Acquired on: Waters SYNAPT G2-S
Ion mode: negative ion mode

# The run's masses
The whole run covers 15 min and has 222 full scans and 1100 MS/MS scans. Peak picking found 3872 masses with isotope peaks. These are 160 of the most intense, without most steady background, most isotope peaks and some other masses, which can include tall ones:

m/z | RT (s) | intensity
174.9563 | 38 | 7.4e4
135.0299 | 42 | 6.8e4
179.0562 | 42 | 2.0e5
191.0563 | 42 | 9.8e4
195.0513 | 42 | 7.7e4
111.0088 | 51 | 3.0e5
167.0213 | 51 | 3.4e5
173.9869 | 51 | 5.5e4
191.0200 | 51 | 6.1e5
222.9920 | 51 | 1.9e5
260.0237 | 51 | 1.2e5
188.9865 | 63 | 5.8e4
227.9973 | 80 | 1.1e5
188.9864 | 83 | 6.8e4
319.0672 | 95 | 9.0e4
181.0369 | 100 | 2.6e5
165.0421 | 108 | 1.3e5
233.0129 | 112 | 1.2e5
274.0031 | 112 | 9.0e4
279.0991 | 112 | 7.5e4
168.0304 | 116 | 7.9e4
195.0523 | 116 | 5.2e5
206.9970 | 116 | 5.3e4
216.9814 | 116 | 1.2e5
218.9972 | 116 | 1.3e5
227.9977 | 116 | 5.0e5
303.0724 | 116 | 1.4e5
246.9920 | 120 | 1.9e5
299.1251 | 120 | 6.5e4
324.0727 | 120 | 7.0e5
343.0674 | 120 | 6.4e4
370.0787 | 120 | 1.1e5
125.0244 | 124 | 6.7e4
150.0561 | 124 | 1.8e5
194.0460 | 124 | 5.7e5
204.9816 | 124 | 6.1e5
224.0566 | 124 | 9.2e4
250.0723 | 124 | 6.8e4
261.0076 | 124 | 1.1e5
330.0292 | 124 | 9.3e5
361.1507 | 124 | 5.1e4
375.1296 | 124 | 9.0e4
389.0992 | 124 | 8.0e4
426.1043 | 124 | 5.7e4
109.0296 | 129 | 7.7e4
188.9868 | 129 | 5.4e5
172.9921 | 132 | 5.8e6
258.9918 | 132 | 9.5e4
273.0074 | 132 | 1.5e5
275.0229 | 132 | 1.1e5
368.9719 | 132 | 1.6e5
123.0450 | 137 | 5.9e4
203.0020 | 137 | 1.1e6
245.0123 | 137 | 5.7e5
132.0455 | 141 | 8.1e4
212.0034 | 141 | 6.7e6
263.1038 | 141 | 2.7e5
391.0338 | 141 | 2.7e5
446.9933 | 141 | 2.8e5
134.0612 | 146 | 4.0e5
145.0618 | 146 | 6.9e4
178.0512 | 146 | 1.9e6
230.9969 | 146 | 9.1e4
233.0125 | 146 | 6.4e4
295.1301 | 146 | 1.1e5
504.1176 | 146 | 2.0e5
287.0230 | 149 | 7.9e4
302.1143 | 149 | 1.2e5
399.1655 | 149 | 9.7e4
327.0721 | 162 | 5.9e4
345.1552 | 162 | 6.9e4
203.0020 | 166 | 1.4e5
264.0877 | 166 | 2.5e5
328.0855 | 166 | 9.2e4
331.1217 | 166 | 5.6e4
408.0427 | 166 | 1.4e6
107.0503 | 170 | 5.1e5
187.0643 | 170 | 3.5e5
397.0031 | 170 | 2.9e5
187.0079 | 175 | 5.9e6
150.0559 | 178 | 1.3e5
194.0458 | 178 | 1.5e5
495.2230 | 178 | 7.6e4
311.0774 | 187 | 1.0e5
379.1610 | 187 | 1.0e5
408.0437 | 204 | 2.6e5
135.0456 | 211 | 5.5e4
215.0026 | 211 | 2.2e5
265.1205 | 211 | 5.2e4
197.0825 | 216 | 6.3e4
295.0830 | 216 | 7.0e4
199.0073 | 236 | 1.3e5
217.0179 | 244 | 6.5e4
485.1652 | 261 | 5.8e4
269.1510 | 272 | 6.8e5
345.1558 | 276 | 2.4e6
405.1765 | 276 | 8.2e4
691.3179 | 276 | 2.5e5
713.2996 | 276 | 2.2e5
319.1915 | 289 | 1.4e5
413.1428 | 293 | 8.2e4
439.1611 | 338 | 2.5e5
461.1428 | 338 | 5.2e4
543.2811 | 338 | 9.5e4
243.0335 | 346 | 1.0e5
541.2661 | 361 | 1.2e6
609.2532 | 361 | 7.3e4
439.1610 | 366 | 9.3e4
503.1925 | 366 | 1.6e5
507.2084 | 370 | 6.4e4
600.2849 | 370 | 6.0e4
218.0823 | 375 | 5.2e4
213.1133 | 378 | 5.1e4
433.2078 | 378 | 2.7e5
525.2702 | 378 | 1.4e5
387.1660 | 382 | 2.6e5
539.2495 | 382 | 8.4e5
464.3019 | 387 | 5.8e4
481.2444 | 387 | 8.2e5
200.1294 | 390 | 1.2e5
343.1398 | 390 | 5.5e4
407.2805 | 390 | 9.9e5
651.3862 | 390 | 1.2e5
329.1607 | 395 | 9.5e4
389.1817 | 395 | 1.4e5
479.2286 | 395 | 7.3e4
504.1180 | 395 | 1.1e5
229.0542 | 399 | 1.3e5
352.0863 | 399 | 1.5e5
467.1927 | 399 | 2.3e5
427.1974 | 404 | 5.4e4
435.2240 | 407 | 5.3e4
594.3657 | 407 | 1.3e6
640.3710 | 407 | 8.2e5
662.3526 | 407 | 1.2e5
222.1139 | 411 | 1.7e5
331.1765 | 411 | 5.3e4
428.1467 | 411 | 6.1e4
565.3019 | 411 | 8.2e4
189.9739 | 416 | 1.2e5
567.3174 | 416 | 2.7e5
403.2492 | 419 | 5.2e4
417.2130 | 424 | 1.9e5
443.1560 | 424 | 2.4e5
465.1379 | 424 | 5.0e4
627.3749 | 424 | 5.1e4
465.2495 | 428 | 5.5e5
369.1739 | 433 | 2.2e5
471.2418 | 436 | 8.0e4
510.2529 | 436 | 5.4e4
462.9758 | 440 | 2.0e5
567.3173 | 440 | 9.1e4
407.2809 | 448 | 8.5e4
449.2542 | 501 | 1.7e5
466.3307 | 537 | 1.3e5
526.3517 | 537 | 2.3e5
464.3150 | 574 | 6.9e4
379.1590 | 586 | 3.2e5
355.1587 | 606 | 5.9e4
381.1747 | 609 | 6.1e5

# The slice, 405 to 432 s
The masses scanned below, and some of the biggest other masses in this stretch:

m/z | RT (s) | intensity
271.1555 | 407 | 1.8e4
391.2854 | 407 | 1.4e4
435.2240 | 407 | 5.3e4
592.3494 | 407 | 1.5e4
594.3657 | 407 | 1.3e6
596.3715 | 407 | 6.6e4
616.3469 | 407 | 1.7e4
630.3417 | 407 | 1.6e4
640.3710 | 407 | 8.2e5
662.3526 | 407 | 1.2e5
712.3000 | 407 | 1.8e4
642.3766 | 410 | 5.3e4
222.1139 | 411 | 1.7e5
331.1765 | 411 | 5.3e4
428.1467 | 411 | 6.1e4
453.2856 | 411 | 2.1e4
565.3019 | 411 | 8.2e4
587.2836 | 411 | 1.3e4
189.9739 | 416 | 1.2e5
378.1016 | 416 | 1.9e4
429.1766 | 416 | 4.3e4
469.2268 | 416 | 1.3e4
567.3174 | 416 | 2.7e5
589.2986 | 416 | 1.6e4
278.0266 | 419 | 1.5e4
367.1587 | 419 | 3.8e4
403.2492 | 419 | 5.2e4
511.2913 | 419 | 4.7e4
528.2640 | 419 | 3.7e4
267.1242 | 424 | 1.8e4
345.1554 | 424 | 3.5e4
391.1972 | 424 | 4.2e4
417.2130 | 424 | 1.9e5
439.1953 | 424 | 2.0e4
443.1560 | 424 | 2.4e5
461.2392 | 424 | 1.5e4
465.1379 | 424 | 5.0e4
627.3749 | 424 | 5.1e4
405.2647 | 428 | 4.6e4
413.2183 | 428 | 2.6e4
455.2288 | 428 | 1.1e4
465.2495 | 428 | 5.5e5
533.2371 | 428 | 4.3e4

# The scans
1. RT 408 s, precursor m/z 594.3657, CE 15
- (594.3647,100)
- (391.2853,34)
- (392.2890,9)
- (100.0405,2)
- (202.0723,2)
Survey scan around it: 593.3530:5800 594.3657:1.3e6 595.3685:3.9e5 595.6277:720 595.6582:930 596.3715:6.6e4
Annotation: Losses from the precursor: C8H13NO5 to 391.2853. C32H52NO9-; most likely C32H53NO9 as [M-H]-. No structure assigned. (p = 0.99). Class: Steroids and steroid derivatives.
Chance of each structure for C32H53NO9 [M-H]-:
- CC(=O)NC1C(OC2CCC3(C)C(CCC4C3CC(O)C3(C)C(C(C)CCC(=O)O)CCC43)C2)OC(CO)C(O)C1O, p=16%
- CC(=O)NC1C(OC2CC3C4CCC(C(C)CCC(=O)O)C4(C)CCC3C3(C)CCC(O)CC23)OC(CO)C(O)C1O, p=12%
- CC(=O)NC1C(OC2CCC3(C)C(C2)CC(O)C2C3CCC3(C)C(C(C)CCC(=O)O)CCC23)OC(CO)C(O)C1O, p=9%
- CC(=O)NC1C(OC2CC3CC(O)CCC3(C)C3CCC4(C)C(C(C)CCC(=O)O)CCC4C23)OC(CO)C(O)C1O, p=9%
- none of these, p=54%

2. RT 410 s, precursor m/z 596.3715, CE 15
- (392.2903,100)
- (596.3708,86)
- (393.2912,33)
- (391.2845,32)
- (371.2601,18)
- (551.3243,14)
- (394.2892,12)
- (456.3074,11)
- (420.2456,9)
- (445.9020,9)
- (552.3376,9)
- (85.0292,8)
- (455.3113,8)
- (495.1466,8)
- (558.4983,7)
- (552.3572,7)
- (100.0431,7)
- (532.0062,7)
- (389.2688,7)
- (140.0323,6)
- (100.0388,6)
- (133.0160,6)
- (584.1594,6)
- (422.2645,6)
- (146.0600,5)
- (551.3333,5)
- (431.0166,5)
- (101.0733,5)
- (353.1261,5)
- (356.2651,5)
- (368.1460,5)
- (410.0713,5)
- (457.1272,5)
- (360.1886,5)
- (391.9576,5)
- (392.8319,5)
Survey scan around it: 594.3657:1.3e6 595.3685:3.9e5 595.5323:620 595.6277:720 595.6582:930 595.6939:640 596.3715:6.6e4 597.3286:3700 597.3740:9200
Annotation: C32H52NO9-; most likely C32H53NO9 as [M-H]-. No structure assigned. What was isolated is the M+2 isotope of that ion. (p = 0.72)

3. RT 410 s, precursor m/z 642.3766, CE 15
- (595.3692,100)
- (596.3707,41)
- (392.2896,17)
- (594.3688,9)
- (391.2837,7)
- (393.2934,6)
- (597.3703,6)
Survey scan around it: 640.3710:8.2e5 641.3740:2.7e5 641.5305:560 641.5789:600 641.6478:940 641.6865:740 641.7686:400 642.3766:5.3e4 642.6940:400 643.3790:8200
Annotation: Tentative composition C33H54NO11-. What was isolated is the M+2 isotope of that ion. (p = 0.82)

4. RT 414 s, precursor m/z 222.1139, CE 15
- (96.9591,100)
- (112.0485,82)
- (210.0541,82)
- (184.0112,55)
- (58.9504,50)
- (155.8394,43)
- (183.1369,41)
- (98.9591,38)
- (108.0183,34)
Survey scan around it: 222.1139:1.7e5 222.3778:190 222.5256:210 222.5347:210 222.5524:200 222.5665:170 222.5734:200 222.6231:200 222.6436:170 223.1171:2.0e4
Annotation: Tentative composition C12H16NO3-. A better scan would help confirm this. Some main peaks are unassigned, so the spectrum may be mixed.

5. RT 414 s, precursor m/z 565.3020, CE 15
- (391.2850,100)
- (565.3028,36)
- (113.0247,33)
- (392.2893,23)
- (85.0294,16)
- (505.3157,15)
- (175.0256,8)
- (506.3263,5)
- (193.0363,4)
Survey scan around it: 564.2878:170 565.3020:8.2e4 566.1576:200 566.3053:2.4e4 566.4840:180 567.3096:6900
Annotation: C30H45O10-; most likely C30H46O10 as [M-H]-. No structure assigned. A better scan would help confirm this. (p = 0.81)

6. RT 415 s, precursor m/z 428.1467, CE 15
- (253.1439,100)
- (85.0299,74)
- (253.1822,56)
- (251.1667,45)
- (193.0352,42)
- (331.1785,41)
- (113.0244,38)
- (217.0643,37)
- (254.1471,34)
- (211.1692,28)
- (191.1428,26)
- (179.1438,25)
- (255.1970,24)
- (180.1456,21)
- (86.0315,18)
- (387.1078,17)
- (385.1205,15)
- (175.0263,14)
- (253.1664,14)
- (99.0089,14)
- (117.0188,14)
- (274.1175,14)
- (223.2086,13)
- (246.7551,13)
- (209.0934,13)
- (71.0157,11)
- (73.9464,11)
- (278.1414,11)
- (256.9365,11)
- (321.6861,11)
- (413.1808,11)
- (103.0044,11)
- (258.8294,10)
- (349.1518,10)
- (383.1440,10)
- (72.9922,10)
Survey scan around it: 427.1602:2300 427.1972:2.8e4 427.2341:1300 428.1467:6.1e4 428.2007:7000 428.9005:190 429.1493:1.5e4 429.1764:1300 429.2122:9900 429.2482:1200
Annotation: Unknown.

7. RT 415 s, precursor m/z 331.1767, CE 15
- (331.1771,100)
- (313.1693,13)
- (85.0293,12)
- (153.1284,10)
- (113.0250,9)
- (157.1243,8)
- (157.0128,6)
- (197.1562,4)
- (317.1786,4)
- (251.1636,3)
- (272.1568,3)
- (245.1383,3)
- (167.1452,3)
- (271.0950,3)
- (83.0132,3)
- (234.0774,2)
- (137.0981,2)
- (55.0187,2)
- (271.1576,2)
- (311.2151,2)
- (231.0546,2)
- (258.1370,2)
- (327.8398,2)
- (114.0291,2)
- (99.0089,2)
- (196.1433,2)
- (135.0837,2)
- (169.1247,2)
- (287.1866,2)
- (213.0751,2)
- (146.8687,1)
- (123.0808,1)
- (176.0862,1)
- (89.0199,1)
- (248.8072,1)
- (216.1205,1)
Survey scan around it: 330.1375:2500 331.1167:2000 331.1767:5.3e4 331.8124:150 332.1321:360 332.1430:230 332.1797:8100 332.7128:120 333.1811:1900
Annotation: Losses from the precursor: CO2 to 287.1866, C2H4O2 to 271.1576, C6H10O5 to 169.1247. Tentative composition C16H27O7-. A better scan would help confirm this. (p = 0.77)

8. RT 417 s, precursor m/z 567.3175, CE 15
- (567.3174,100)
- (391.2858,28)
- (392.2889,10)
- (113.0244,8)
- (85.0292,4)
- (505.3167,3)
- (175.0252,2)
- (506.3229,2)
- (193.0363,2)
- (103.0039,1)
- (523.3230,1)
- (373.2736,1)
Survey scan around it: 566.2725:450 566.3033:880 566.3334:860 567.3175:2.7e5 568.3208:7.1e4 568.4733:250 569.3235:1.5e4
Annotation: Losses from the precursor: C6H8O6 to 391.2858. Tentatively deoxycholic acid 3-glucuronide, CC(CCC(=O)O)C1CCC2C3CCC4CC(OC5OC(C(=O)O)C(O)C(O)C5O)CCC4(C)C3CC(O)C12C or a related isomer (C30H48O10, [M-H]-). (p = 0.61).
Chance of each structure for C30H48O10 [M-H]-:
- deoxycholic acid 3-glucuronide, CC(CCC(=O)O)C1CCC2C3CCC4CC(OC5OC(C(=O)O)C(O)C(O)C5O)CCC4(C)C3CC(O)C12C, p=48%
- hyodeoxycholate 6-O-(beta-glucuronate), CC(CCC(=O)O)C1CCC2C3CC(OC4OC(C(=O)O)C(O)C(O)C4O)C4CC(O)CCC4(C)C3CCC12C, p=6%
- none of these, p=46%

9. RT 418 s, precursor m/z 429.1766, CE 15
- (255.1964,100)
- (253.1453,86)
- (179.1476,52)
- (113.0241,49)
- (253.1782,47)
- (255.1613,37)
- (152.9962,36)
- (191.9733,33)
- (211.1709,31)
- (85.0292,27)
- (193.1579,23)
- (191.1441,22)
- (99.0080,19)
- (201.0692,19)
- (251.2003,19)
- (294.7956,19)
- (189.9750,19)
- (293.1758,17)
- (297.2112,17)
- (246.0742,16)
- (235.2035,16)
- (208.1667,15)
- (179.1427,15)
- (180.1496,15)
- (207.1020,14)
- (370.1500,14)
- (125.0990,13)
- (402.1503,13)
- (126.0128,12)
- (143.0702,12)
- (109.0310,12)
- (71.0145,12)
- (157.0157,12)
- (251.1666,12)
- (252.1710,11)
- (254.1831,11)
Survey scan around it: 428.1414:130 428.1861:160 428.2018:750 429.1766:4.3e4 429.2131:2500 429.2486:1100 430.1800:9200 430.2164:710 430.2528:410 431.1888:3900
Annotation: Losses from the precursor: C6H8O6 to 253.1453.

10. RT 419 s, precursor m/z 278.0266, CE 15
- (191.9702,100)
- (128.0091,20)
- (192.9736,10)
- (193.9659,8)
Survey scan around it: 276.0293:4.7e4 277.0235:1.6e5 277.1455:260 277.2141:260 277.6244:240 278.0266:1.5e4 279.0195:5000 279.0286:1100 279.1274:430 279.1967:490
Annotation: Reads as inorganic or metal-containing ion. (p = 0.80)

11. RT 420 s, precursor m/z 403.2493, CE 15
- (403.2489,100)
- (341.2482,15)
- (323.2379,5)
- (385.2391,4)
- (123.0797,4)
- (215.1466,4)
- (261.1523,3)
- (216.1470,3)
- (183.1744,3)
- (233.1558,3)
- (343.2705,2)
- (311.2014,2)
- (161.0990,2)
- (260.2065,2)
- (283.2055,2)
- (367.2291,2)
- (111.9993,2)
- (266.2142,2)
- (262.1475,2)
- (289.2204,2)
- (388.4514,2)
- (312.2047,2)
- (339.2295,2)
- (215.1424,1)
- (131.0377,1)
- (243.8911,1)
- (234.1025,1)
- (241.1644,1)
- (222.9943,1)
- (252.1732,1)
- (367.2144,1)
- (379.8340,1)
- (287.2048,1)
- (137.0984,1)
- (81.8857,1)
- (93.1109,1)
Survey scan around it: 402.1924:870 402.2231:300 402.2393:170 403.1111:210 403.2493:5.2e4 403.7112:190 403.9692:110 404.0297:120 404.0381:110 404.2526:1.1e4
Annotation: Losses from the precursor: H2O to 385.2391, 2 H2O to 367.2291. C24H35O5-; most likely C24H36O5 as [M-H]-. No structure assigned. (p = 0.80).
Chance of each structure for C24H36O5 [M-H]-:
- 7alpha,12alpha-dihydroxy-3-oxochol-4-en-24-oate, CC(CCC(=O)O)C1CCC2C3C(O)CC4=CC(=O)CCC4(C)C3CC(O)C12C, p=22%
- 6beta,12alpha-Dihydroxy-3-oxochol-4-en-24-oic Acid, CC(CCC(=O)O)C1CCC2C3CC(O)C4=CC(=O)CCC4(C)C3CC(O)C12C, p=8%
- CC(CCC(=O)O)C1CC(=O)C2=C3CCC4CC(O)CCC4(C)C3CC(O)C21C, p=6%
- none of these, p=64%

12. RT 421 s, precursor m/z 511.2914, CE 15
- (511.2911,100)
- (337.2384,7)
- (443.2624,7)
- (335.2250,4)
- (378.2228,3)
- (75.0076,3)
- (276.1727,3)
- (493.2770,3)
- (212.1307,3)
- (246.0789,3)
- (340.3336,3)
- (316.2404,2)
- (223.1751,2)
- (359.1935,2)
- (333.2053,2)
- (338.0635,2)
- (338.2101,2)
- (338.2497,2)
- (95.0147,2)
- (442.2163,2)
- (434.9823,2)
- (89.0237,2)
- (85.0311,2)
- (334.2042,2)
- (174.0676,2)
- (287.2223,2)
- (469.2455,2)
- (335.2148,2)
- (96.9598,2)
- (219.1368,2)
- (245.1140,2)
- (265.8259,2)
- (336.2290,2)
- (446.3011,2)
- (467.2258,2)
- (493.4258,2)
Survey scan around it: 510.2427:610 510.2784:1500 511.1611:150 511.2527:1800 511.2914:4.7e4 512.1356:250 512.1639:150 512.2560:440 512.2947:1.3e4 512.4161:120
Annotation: Losses from the precursor: C3H6 to 469.2455. Candidate ion formulas, none certain: C29H37F2N4O2-, score 0.11.

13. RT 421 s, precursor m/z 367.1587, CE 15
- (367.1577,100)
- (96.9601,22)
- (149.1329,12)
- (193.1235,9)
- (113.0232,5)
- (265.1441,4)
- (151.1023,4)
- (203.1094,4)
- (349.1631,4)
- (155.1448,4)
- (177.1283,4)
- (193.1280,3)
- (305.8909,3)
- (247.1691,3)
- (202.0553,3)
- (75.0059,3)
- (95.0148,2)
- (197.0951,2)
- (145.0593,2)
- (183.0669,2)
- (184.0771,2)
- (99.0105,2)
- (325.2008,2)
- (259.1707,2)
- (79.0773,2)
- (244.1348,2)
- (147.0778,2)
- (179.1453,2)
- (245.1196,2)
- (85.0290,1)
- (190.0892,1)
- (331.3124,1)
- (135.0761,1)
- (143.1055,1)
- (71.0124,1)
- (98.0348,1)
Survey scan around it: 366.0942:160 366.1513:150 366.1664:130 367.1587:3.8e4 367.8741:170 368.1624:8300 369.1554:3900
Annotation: [M-H]- of C19H28O5S; best candidate, uncertain: dehydroepiandrosterone sulfate, CC12CCC3C(CC=C4CC(OS(=O)(=O)O)CCC43C)C1CCC2=O. (p = 0.57).
Chance of each structure for C19H28O5S [M-H]-:
- dehydroepiandrosterone sulfate, CC12CCC3C(CC=C4CC(OS(=O)(=O)O)CCC43C)C1CCC2=O, p=57%
- CC1CC2C(CC=C3CC(OS(=O)(=O)O)CCC32C)C2CCC(=O)C12, p=4%
- none of these, p=39%

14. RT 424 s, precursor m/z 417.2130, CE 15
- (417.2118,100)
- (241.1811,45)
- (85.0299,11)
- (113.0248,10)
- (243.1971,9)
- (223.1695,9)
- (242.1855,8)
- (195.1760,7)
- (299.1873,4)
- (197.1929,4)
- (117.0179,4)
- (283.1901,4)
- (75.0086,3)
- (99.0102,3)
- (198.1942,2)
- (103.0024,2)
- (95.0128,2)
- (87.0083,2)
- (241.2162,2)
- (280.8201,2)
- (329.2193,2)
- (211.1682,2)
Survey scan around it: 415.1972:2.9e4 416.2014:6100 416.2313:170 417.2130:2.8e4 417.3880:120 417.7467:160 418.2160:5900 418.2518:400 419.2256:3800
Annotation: Losses from the precursor: C6H8O6 to 241.1811. Tentative composition C20H33O9-. (p = 0.84)

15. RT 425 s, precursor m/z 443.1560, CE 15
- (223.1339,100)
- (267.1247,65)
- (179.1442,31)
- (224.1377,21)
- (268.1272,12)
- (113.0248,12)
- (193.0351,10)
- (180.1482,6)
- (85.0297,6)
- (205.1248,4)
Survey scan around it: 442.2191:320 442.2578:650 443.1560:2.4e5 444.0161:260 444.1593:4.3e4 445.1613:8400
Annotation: Losses from the precursor: C6H8O6 to 267.1247. Tentative composition C20H27O11-. (p = 0.59).
Chance of each structure for C20H28O11 [M-H]-:
- CC12CCC(C(=O)OC3OC(C(=O)O)C(O)C(O)C3O)C(CCC(=O)O)C1CCC2=O, p=38%
- none of these, p=62%

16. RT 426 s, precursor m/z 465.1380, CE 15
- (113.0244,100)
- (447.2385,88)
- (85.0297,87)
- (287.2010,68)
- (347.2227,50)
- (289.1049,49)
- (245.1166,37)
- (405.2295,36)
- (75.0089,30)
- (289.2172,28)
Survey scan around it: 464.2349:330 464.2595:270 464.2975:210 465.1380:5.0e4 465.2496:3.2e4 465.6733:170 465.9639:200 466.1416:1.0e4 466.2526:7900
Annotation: Losses from the precursor: C6H8O6 to 289.1049. Tentative composition C20H26NaO11-. Another ion of the same compound would help confirm this. (p = 0.76)

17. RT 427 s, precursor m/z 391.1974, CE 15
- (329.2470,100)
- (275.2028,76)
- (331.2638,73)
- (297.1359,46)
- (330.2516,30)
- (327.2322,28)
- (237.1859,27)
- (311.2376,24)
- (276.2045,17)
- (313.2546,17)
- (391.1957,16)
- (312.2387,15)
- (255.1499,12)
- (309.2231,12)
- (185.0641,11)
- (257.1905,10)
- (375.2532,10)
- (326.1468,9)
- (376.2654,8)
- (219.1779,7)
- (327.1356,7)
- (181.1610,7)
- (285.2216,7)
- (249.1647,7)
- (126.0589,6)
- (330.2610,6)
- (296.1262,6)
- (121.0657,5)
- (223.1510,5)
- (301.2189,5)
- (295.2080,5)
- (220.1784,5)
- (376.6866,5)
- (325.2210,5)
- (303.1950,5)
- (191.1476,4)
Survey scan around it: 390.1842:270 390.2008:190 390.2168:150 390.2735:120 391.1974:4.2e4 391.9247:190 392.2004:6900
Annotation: Tentative composition C18H31O9-. Another ion of the same compound would help confirm this. Some main peaks are unassigned, so the spectrum may be mixed.

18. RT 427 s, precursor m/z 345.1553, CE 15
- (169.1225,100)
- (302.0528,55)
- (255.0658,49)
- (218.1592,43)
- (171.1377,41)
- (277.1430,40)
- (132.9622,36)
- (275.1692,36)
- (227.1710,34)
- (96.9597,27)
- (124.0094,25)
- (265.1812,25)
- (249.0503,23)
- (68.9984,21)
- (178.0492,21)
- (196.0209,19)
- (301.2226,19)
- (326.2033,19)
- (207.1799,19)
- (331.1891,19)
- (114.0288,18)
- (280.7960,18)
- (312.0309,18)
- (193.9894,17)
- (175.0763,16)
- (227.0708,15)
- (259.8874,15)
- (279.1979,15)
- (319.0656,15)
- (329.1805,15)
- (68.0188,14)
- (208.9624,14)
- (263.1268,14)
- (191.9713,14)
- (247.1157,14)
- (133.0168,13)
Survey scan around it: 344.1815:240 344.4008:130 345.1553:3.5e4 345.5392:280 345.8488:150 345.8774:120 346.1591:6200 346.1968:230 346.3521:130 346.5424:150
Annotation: Losses from the precursor: C6H8O6 to 169.1225. Tentative composition C16H25O8-. A better scan would help confirm this. Some main peaks are unassigned, so the spectrum may be mixed.

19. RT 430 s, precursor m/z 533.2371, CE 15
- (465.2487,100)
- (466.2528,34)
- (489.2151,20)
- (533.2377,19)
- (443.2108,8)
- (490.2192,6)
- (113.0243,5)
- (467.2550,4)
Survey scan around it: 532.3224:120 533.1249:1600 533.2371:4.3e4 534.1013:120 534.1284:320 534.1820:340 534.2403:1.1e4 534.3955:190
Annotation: Tentatively Androsterone glucuronide, CC12CCC3C(CCC4CC(OC5OC(C(=O)O)C(O)C(O)C5O)CCC43C)C1CCC2=O or a related isomer (C25H38O8, [M-H+HCOONa]-). (p = 0.52) Class: Steroids and steroid derivatives. Another ion of the same compound would help confirm this.

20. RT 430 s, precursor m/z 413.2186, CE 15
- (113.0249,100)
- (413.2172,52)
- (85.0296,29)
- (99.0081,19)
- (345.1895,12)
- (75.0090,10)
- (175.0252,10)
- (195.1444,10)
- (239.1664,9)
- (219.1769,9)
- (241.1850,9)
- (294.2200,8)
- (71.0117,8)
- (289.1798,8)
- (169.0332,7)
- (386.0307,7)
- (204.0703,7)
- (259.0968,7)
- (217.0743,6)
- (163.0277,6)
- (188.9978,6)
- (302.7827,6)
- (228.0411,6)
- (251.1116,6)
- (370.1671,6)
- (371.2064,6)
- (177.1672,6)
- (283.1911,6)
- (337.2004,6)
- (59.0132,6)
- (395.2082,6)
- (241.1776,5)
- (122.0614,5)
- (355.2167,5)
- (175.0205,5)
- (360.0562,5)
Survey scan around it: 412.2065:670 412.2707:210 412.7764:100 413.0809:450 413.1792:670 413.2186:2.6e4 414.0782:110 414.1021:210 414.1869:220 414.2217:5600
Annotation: Tentative composition C21H33O8-. (p = 0.80)

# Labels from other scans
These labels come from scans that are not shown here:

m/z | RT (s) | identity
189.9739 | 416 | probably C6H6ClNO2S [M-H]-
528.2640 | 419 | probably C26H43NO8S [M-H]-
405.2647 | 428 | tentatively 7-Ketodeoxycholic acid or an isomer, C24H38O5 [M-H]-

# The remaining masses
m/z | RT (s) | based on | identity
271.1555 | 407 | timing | probably an in-source fragment of the molecule that gives 331.1765 (tentatively C16H27O7-)
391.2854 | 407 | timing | probably an in-source fragment of the molecule that gives 594.3657 (C32H53NO9)
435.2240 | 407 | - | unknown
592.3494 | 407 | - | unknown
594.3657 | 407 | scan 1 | probably C32H53NO9 [M-H]-
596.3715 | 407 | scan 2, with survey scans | probably an isotope peak of 594.3657
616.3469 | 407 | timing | probably [M+Na-2H]- of the molecule that gives 594.3657 (C32H53NO9)
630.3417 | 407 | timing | probably [M+Cl]- of the molecule that gives 594.3657 (C32H53NO9)
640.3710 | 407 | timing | probably [M+HCOO]- of the molecule that gives 594.3657 (C32H53NO9)
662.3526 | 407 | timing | probably [M-H+HCOONa]- of the molecule that gives 594.3657 (C32H53NO9)
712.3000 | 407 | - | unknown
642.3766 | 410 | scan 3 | perhaps an isotope peak of C33H54NO11-
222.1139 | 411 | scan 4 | tentatively C12H16NO3- (the spectrum may be mixed)
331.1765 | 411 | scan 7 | tentatively C16H27O7-
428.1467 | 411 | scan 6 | unknown
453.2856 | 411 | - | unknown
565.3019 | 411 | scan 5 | probably C30H46O10 [M-H]-
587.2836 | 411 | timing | probably [M+Na-2H]- of the molecule that gives 565.3019 (C30H46O10)
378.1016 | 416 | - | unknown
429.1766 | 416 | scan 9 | unknown
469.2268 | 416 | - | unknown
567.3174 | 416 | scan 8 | tentatively deoxycholic acid 3-glucuronide or an isomer, C30H48O10 [M-H]-
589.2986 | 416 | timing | probably [M+Na-2H]- of the molecule that gives 567.3174 (tentatively deoxycholic acid 3-glucuronide or an isomer)
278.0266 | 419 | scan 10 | probably an inorganic or metal-containing ion
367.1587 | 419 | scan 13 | tentatively dehydroepiandrosterone sulfate, C19H28O5S [M-H]-
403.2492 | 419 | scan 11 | probably C24H36O5 [M-H]-
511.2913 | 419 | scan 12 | unknown
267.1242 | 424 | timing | probably an in-source fragment of the molecule that gives 443.1560 (tentatively C20H27O11-)
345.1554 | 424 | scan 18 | tentatively C16H25O8- (the spectrum may be mixed)
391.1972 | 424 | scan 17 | tentatively C18H31O9- (the spectrum may be mixed)
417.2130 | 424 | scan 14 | tentatively C20H33O9-
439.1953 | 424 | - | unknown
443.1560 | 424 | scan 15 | tentatively C20H27O11-
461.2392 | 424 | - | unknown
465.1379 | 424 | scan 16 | tentatively C20H26NaO11-
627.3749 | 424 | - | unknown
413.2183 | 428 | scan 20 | tentatively C21H33O8-
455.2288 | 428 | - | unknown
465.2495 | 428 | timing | probably [M-H]- of the molecule that gives 533.2371 (tentatively Androsterone glucuronide or an isomer)
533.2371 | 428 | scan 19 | tentatively Androsterone glucuronide or an isomer, C25H38O8 [M-H+HCOONa]-

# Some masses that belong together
- At 407 s, 6 masses probably come from one molecule, C32H53NO9: 594.3657 [M-H]-, 640.3710 [M+HCOO]-, 630.3417 [M+Cl]-, 616.3469 [M+Na-2H]-, 662.3526 [M-H+HCOONa]- and 391.2854 fragment.
- At 411 s, 2 masses probably come from one molecule, C30H46O10: 565.3019 [M-H]- and 587.2836 [M+Na-2H]-.
- At 416 s, 2 masses probably come from one molecule, tentatively deoxycholic acid 3-glucuronide or an isomer (C30H48O10): 567.3174 [M-H]- and 589.2986 [M+Na-2H]-.
- At 428 s, 2 masses probably come from one molecule, tentatively Androsterone glucuronide or an isomer (C25H38O8): 533.2371 [M-H+HCOONa]- and 465.2495 [M-H]-.